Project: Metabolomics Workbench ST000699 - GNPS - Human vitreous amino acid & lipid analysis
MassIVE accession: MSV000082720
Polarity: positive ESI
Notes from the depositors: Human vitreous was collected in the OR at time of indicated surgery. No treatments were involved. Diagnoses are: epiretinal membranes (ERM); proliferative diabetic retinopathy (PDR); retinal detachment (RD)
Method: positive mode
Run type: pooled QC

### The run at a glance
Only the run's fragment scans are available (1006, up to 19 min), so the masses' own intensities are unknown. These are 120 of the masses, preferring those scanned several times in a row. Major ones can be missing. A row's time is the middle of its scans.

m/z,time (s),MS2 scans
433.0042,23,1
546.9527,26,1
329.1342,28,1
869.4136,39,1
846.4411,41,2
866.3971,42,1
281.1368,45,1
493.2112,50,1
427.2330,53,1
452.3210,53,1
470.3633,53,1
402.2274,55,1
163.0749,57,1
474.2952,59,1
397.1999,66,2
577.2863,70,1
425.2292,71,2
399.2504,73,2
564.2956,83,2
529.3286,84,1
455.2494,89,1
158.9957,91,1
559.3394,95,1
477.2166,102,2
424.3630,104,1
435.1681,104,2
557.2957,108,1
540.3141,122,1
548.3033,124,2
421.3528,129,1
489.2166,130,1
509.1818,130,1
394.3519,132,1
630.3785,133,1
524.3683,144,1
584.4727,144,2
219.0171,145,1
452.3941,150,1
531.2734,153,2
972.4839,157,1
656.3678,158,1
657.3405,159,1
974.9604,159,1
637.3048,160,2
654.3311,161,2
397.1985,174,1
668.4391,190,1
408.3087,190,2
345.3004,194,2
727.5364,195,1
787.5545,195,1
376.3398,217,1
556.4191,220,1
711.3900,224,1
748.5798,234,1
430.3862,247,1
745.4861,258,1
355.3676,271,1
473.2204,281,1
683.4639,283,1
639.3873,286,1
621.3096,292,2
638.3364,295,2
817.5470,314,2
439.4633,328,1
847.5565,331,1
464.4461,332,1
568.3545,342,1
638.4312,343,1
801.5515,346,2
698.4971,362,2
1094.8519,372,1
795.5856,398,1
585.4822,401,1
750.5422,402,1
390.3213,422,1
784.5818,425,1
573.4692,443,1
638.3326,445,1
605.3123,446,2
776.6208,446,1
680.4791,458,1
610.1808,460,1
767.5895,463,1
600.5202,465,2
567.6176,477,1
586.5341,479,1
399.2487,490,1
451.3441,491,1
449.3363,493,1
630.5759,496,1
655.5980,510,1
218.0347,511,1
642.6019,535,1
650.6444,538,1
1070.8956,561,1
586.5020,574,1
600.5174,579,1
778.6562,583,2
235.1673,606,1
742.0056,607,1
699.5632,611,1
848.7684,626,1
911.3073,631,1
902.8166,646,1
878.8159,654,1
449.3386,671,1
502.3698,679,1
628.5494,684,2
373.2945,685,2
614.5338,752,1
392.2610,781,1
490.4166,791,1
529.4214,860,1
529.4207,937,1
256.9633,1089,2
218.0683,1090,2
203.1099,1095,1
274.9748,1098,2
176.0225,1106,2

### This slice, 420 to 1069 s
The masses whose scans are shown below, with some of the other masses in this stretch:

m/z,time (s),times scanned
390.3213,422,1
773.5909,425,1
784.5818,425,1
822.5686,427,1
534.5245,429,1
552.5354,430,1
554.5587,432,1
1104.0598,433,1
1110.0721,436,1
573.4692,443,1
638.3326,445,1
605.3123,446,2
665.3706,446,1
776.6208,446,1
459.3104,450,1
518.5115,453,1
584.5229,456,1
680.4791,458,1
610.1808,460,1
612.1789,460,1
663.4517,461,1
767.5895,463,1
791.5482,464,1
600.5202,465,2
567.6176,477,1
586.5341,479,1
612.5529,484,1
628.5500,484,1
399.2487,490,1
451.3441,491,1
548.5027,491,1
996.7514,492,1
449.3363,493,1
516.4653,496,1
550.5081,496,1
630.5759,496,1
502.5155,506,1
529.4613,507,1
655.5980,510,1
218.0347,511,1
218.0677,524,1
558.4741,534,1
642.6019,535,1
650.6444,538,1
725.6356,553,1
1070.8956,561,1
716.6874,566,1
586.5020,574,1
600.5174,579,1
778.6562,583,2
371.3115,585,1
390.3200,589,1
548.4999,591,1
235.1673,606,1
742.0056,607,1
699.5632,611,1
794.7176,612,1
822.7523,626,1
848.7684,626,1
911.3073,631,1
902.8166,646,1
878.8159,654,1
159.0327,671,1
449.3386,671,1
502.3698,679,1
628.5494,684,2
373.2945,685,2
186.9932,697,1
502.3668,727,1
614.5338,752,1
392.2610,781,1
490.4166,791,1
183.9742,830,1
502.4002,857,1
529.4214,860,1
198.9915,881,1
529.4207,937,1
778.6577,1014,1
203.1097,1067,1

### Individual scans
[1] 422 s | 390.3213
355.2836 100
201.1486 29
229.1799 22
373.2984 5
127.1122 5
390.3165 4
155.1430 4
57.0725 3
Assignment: Best ion formula, uncertain: C21H44NO5+.
Peak assignments:
- m/z 355.2836 C21H39O4+
- m/z 229.1799 C13H25O3+
- m/z 201.1486 C11H21O3+
- m/z 127.1122 C8H15O+

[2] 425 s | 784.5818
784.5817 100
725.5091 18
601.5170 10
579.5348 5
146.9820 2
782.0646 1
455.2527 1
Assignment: Best ion formula, uncertain: C42H84NNaO8P+. (p = 0.63).
Peak assignments:
- m/z 784.5817 C42H84NNaO8P+ (precursor)
- m/z 725.5091 C39H75NaO8P+
- m/z 146.9820 C2H5NaO4P+

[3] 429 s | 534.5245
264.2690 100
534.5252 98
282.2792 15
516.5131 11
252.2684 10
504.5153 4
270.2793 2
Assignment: The ion is C35H68NO2+. (p = 1.00). Likely class: Sphingolipids.
Peak assignments:
- m/z 534.5252 C35H68NO2+ (precursor)
- m/z 516.5131 C35H66NO+
- m/z 282.2792 C18H36NO+
- m/z 264.2690 C18H34N+
- m/z 252.2684 C17H34N+

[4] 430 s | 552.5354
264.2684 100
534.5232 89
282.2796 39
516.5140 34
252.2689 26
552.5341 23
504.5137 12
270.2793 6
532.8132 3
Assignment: [M+H]+ of Cer 18:1;O2/17:0, C35H69NO3 (rule-based lipid annotation). Double-bond positions are not determined.
Peak assignments:
- m/z 552.5341 C35H70NO3+ (precursor)
- m/z 534.5232 C35H68NO2+
- m/z 516.5140 C35H66NO+
- m/z 504.5137 C34H66NO+
- m/z 282.2796 C18H36NO+
- m/z 270.2793 C17H36NO+
- m/z 264.2684 C18H34N+
- m/z 252.2689 C17H34N+

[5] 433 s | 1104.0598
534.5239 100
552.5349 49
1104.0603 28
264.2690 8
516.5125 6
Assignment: Comes out with scan 4, and the two masses fit one molecule, C35H69NO3, as [M+H]+ there and [2M+H]+ here. That would make the ion C70H139N2O6+.

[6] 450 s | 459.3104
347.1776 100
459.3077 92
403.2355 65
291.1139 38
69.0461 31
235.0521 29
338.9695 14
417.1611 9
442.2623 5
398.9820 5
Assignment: Best ion formula, uncertain: C28H43O5+. Much of the strong signal is not assigned to this ion.

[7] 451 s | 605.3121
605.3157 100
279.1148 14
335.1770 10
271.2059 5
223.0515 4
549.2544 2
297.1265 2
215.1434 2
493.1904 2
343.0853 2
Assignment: Level 2: Bis (2,4-di-tert-butylphenyl) pentaerythritol diphosphite | C33H50O6P2 | [M+H]+ | CC(C)(C)c1ccc(OP2OCC3(CO2)COP(Oc2ccc(C(C)(C)C)cc2C(C)(C)C)OC3)c(C(C)(C)C)c1.
Peak assignments:
- m/z 605.3157 C33H51O6P2+ (precursor)
- m/z 335.1770 C19H28O3P+
- m/z 279.1148 C15H20O3P+
- m/z 271.2059 C19H27O+
- m/z 223.0515 C11H12O3P+
- m/z 215.1434 C15H19O+

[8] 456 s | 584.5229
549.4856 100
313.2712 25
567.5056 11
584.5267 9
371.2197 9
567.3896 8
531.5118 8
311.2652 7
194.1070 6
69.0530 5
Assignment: Ion C35H70NO5+, likely [M+NH4]+ of C35H66O5; structure open. (p = 0.98).
Peak assignments:
- m/z 584.5267 C35H70NO5+ (precursor)
- m/z 549.4856 C35H65O4+

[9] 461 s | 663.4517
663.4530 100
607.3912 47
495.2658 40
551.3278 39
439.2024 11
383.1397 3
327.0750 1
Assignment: [M+H]+, C42H63O4P, CC(C)(C)c1ccc(OP(=O)(Oc2ccc(C(C)(C)C)cc2C(C)(C)C)Oc2ccc(C(C)(C)C)cc2C(C)(C)C)c(C(C)(C)C)c1, Tris(2,4-di-tert-butylphenyl)phosphate [level 2].
Peak assignments:
- m/z 663.4530 C42H64O4P+ (precursor)
- m/z 607.3912 C38H56O4P+
- m/z 551.3278 C34H48O4P+
- m/z 495.2658 C30H40O4P+
- m/z 439.2024 C26H32O4P+
- m/z 383.1397 C22H24O4P+

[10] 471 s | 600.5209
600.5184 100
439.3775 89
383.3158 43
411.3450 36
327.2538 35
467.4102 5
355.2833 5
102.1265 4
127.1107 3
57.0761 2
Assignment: Lipid: TG 32:0 (C35H66O6, [M+NH4]+).
Peak assignments:
- m/z 600.5184 C35H70NO6+ (precursor)
- m/z 467.4102 C29H55O4+
- m/z 439.3775 C27H51O4+
- m/z 411.3450 C25H47O4+
- m/z 383.3158 C23H43O4+
- m/z 355.2833 C21H39O4+
- m/z 327.2538 C19H35O4+

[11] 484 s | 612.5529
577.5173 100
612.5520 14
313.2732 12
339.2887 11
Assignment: Ion C37H74NO5+, likely [M+NH4]+ of C37H70O5; structure open. (p = 0.97).
Peak assignments:
- m/z 612.5520 C37H74NO5+ (precursor)
- m/z 577.5173 C37H69O4+
- m/z 339.2887 C21H39O3+
- m/z 313.2732 C19H37O3+

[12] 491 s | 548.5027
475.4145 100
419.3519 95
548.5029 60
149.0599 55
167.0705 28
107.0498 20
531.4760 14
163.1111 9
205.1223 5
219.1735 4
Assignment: The ion is C35H66NO3+. (p = 1.00). Likely class: Fatty Acyls.
Peak assignments:
- m/z 548.5029 C35H66NO3+ (precursor)
- m/z 531.4760 C35H63O3+
- m/z 475.4145 C31H55O3+
- m/z 419.3519 C27H47O3+
- m/z 219.1735 C15H23O+
- m/z 205.1223 C13H17O2+
- m/z 167.0705 C9H11O3+
- m/z 163.1111 C11H15O+
- m/z 149.0599 C9H9O2+
- m/z 107.0498 C7H7O+

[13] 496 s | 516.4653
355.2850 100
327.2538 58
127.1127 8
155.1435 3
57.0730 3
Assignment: The ion is C30H62NO5+. Much of the strong signal is not assigned to this ion.

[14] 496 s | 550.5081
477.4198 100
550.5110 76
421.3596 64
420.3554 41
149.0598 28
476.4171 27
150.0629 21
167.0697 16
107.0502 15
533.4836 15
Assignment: Best ion formula, uncertain: C35H66NO3+. The selected precursor is its M+2 isotope peak. (p = 0.66)

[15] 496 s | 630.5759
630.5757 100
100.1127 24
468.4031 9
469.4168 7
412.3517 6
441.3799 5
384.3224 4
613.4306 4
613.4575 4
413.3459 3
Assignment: The ion is C39H77NNaO3+. This ion alone may not settle the call.

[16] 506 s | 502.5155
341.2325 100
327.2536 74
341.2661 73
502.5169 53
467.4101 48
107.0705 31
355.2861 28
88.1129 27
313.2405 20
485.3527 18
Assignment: Best ion formula, uncertain: C31H68NO3+.

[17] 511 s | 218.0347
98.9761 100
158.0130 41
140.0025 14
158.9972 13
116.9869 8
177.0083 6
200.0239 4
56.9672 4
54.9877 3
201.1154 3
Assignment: Reads as calcium adduct ion (CaC6H12NO5+). (p = 0.62)

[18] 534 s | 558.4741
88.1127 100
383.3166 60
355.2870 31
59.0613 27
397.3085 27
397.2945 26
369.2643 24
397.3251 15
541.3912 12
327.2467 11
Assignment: Fragments with one fitting formula: 88.1127 C5H14N+, 59.0613 C2H7N2+.

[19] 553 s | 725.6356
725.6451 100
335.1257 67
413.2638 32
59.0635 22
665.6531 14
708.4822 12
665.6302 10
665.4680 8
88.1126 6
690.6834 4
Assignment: Best ion formula, uncertain: C43H85N2O6+. This ion alone may not settle the call.

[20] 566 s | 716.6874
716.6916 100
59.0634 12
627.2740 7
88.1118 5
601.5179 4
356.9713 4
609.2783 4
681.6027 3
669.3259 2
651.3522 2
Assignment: Fragments with one fitting formula: 88.1118 C5H14N+.

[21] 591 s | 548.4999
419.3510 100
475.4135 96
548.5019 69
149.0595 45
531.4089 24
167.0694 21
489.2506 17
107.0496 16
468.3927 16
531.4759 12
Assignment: [M+NH4]+ of C35H62O3; probably Irganox 1076, CCCCCCCCCCCCCCCCCCOC(=O)CCc1cc(C(C)(C)C)c(O)c(C(C)(C)C)c1 or a near isomer. (p = 0.84).
Possible structures for C35H62O3 [M+NH4]+ (probability):
- Irganox 1076, CCCCCCCCCCCCCCCCCCOC(=O)CCc1cc(C(C)(C)C)c(O)c(C(C)(C)C)c1, p=0.37
- octadecyl 3-(2,3-ditert-butyl-4-hydroxyphenyl)propanoate, CCCCCCCCCCCCCCCCCCOC(=O)CCc1ccc(O)c(C(C)(C)C)c1C(C)(C)C, p=0.03
- something else, p=0.60
Peak assignments:
- m/z 548.5019 C35H66NO3+ (precursor)
- m/z 531.4759 C35H63O3+
- m/z 475.4135 C31H55O3+
- m/z 419.3510 C27H47O3+
- m/z 167.0694 C9H11O3+
- m/z 149.0595 C9H9O2+
- m/z 107.0496 C7H7O+

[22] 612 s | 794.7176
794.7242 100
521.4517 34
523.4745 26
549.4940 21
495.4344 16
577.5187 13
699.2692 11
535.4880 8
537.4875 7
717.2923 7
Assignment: Best ion formula, uncertain: C49H96NO6+.

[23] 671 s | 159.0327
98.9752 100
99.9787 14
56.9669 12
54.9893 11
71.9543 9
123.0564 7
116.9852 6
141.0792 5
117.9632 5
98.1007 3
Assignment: Reads as inorganic or metal-containing ion. (p = 0.80)

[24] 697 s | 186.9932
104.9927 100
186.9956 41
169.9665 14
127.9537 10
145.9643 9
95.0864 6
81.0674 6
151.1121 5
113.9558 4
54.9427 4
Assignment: Losses from the precursor: NH3 to 169.9665.

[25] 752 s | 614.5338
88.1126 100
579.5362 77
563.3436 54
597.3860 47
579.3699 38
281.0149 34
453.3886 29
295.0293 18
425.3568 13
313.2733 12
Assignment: Best ion formula, uncertain: C36H72NO6+. This spectrum alone may not be enough to confirm it.

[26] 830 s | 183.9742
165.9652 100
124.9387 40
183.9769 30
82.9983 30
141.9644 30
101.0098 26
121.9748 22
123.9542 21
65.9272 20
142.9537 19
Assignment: Reads as inorganic or metal-containing ion. (p = 0.80)

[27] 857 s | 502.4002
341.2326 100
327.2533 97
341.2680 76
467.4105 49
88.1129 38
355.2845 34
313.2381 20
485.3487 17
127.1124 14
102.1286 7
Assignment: Fragments with one fitting formula: 127.1124 C8H15O+, 102.1286 C6H16N+, 88.1129 C5H14N+. Candidate ion formulas, none certain: C30H52N3O3+ 0.23.

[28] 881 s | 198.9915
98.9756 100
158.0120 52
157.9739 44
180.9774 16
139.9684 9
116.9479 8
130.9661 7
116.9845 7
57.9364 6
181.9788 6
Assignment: Reads as inorganic or metal-containing ion. (p = 0.80)

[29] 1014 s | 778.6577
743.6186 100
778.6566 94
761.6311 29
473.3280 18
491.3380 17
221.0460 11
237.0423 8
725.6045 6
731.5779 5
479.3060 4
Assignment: Losses from the precursor: NH3 to 761.6311, H2O + NH3 to 743.6186.

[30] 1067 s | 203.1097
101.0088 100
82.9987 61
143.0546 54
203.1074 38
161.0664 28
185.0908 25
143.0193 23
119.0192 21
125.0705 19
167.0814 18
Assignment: No annotation.

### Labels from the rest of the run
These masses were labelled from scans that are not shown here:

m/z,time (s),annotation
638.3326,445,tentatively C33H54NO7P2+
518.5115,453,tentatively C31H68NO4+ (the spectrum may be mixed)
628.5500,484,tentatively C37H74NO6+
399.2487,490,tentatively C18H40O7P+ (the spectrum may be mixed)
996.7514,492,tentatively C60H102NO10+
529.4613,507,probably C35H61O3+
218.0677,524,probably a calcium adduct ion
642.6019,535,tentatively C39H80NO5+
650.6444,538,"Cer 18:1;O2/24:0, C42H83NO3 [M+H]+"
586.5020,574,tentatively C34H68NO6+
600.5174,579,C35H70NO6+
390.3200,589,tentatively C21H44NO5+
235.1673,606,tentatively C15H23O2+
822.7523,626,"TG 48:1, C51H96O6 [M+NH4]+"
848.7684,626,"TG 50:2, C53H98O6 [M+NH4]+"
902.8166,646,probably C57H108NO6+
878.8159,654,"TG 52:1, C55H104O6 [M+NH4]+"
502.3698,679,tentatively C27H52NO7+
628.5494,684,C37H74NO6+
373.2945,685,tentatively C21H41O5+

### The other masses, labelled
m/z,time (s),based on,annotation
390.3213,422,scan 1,tentatively C21H44NO5+
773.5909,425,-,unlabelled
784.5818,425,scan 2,tentatively C42H84NNaO8P+
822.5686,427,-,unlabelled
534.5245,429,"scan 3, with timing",probably [M+H-H2O]+ of the molecule that gives 552.5354 (Cer 18:1;O2/17:0)
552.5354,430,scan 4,"Cer 18:1;O2/17:0, C35H69NO3 [M+H]+"
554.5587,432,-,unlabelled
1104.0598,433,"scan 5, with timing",probably [2M+H]+ of the molecule that gives 552.5354 (Cer 18:1;O2/17:0)
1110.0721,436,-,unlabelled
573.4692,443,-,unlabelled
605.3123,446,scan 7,"putatively Bis (2,4-di-tert-butylphenyl) pentaerythritol diphosphite, C33H50O6P2 [M+H]+, usually a lab contaminant"
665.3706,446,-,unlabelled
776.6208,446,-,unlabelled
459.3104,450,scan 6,tentatively C28H43O5+ (the spectrum may be mixed)
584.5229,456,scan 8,probably C35H66O5 [M+NH4]+
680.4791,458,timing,"probably [M+NH4]+ of the molecule that gives 663.4517 (putatively Tris(2,4-di-tert-butylphenyl)phosphate), usually a lab contaminant"
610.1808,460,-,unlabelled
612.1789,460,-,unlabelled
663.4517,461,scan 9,"putatively Tris(2,4-di-tert-butylphenyl)phosphate, C42H63O4P [M+H]+, usually a lab contaminant"
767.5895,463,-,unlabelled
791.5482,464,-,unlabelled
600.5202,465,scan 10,"TG 32:0, C35H66O6 [M+NH4]+"
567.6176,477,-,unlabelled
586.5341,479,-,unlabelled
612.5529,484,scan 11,probably C37H70O5 [M+NH4]+
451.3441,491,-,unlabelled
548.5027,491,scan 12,C35H66NO3+
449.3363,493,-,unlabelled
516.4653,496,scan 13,probably C30H62NO5+ (the spectrum may be mixed)
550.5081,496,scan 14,perhaps an isotope peak of C35H66NO3+
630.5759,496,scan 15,probably C39H77NNaO3+
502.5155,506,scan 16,tentatively C31H68NO3+
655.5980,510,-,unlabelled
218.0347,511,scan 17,probably a calcium adduct ion
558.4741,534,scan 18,unlabelled
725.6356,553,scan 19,tentatively C43H85N2O6+
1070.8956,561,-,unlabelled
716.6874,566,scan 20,unlabelled
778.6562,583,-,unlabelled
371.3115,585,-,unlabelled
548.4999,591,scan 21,"likely Irganox 1076 or an isomer, C35H62O3 [M+NH4]+, usually a lab contaminant"
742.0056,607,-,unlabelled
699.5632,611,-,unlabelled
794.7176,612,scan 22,tentatively C49H96NO6+
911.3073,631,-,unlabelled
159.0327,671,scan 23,probably an inorganic or metal-containing ion
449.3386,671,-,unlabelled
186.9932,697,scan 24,unlabelled
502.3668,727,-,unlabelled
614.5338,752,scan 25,tentatively C36H72NO6+
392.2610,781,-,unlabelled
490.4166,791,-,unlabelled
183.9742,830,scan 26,probably an inorganic or metal-containing ion
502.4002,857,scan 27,unlabelled
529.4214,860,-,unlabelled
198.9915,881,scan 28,probably an inorganic or metal-containing ion
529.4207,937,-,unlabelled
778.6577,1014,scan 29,unlabelled
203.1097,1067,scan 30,unlabelled

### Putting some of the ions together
- At 430 s, 3 masses probably come from one molecule, Cer 18:1;O2/17:0 (C35H69NO3): 552.5354 [M+H]+, 534.5245 [M+H-H2O]+ and 1104.0598 [2M+H]+.
- At 461 s, 2 masses probably come from one molecule, putatively Tris(2,4-di-tert-butylphenyl)phosphate (C42H63O4P), usually a lab contaminant: 663.4517 [M+H]+ and 680.4791 [M+NH4]+.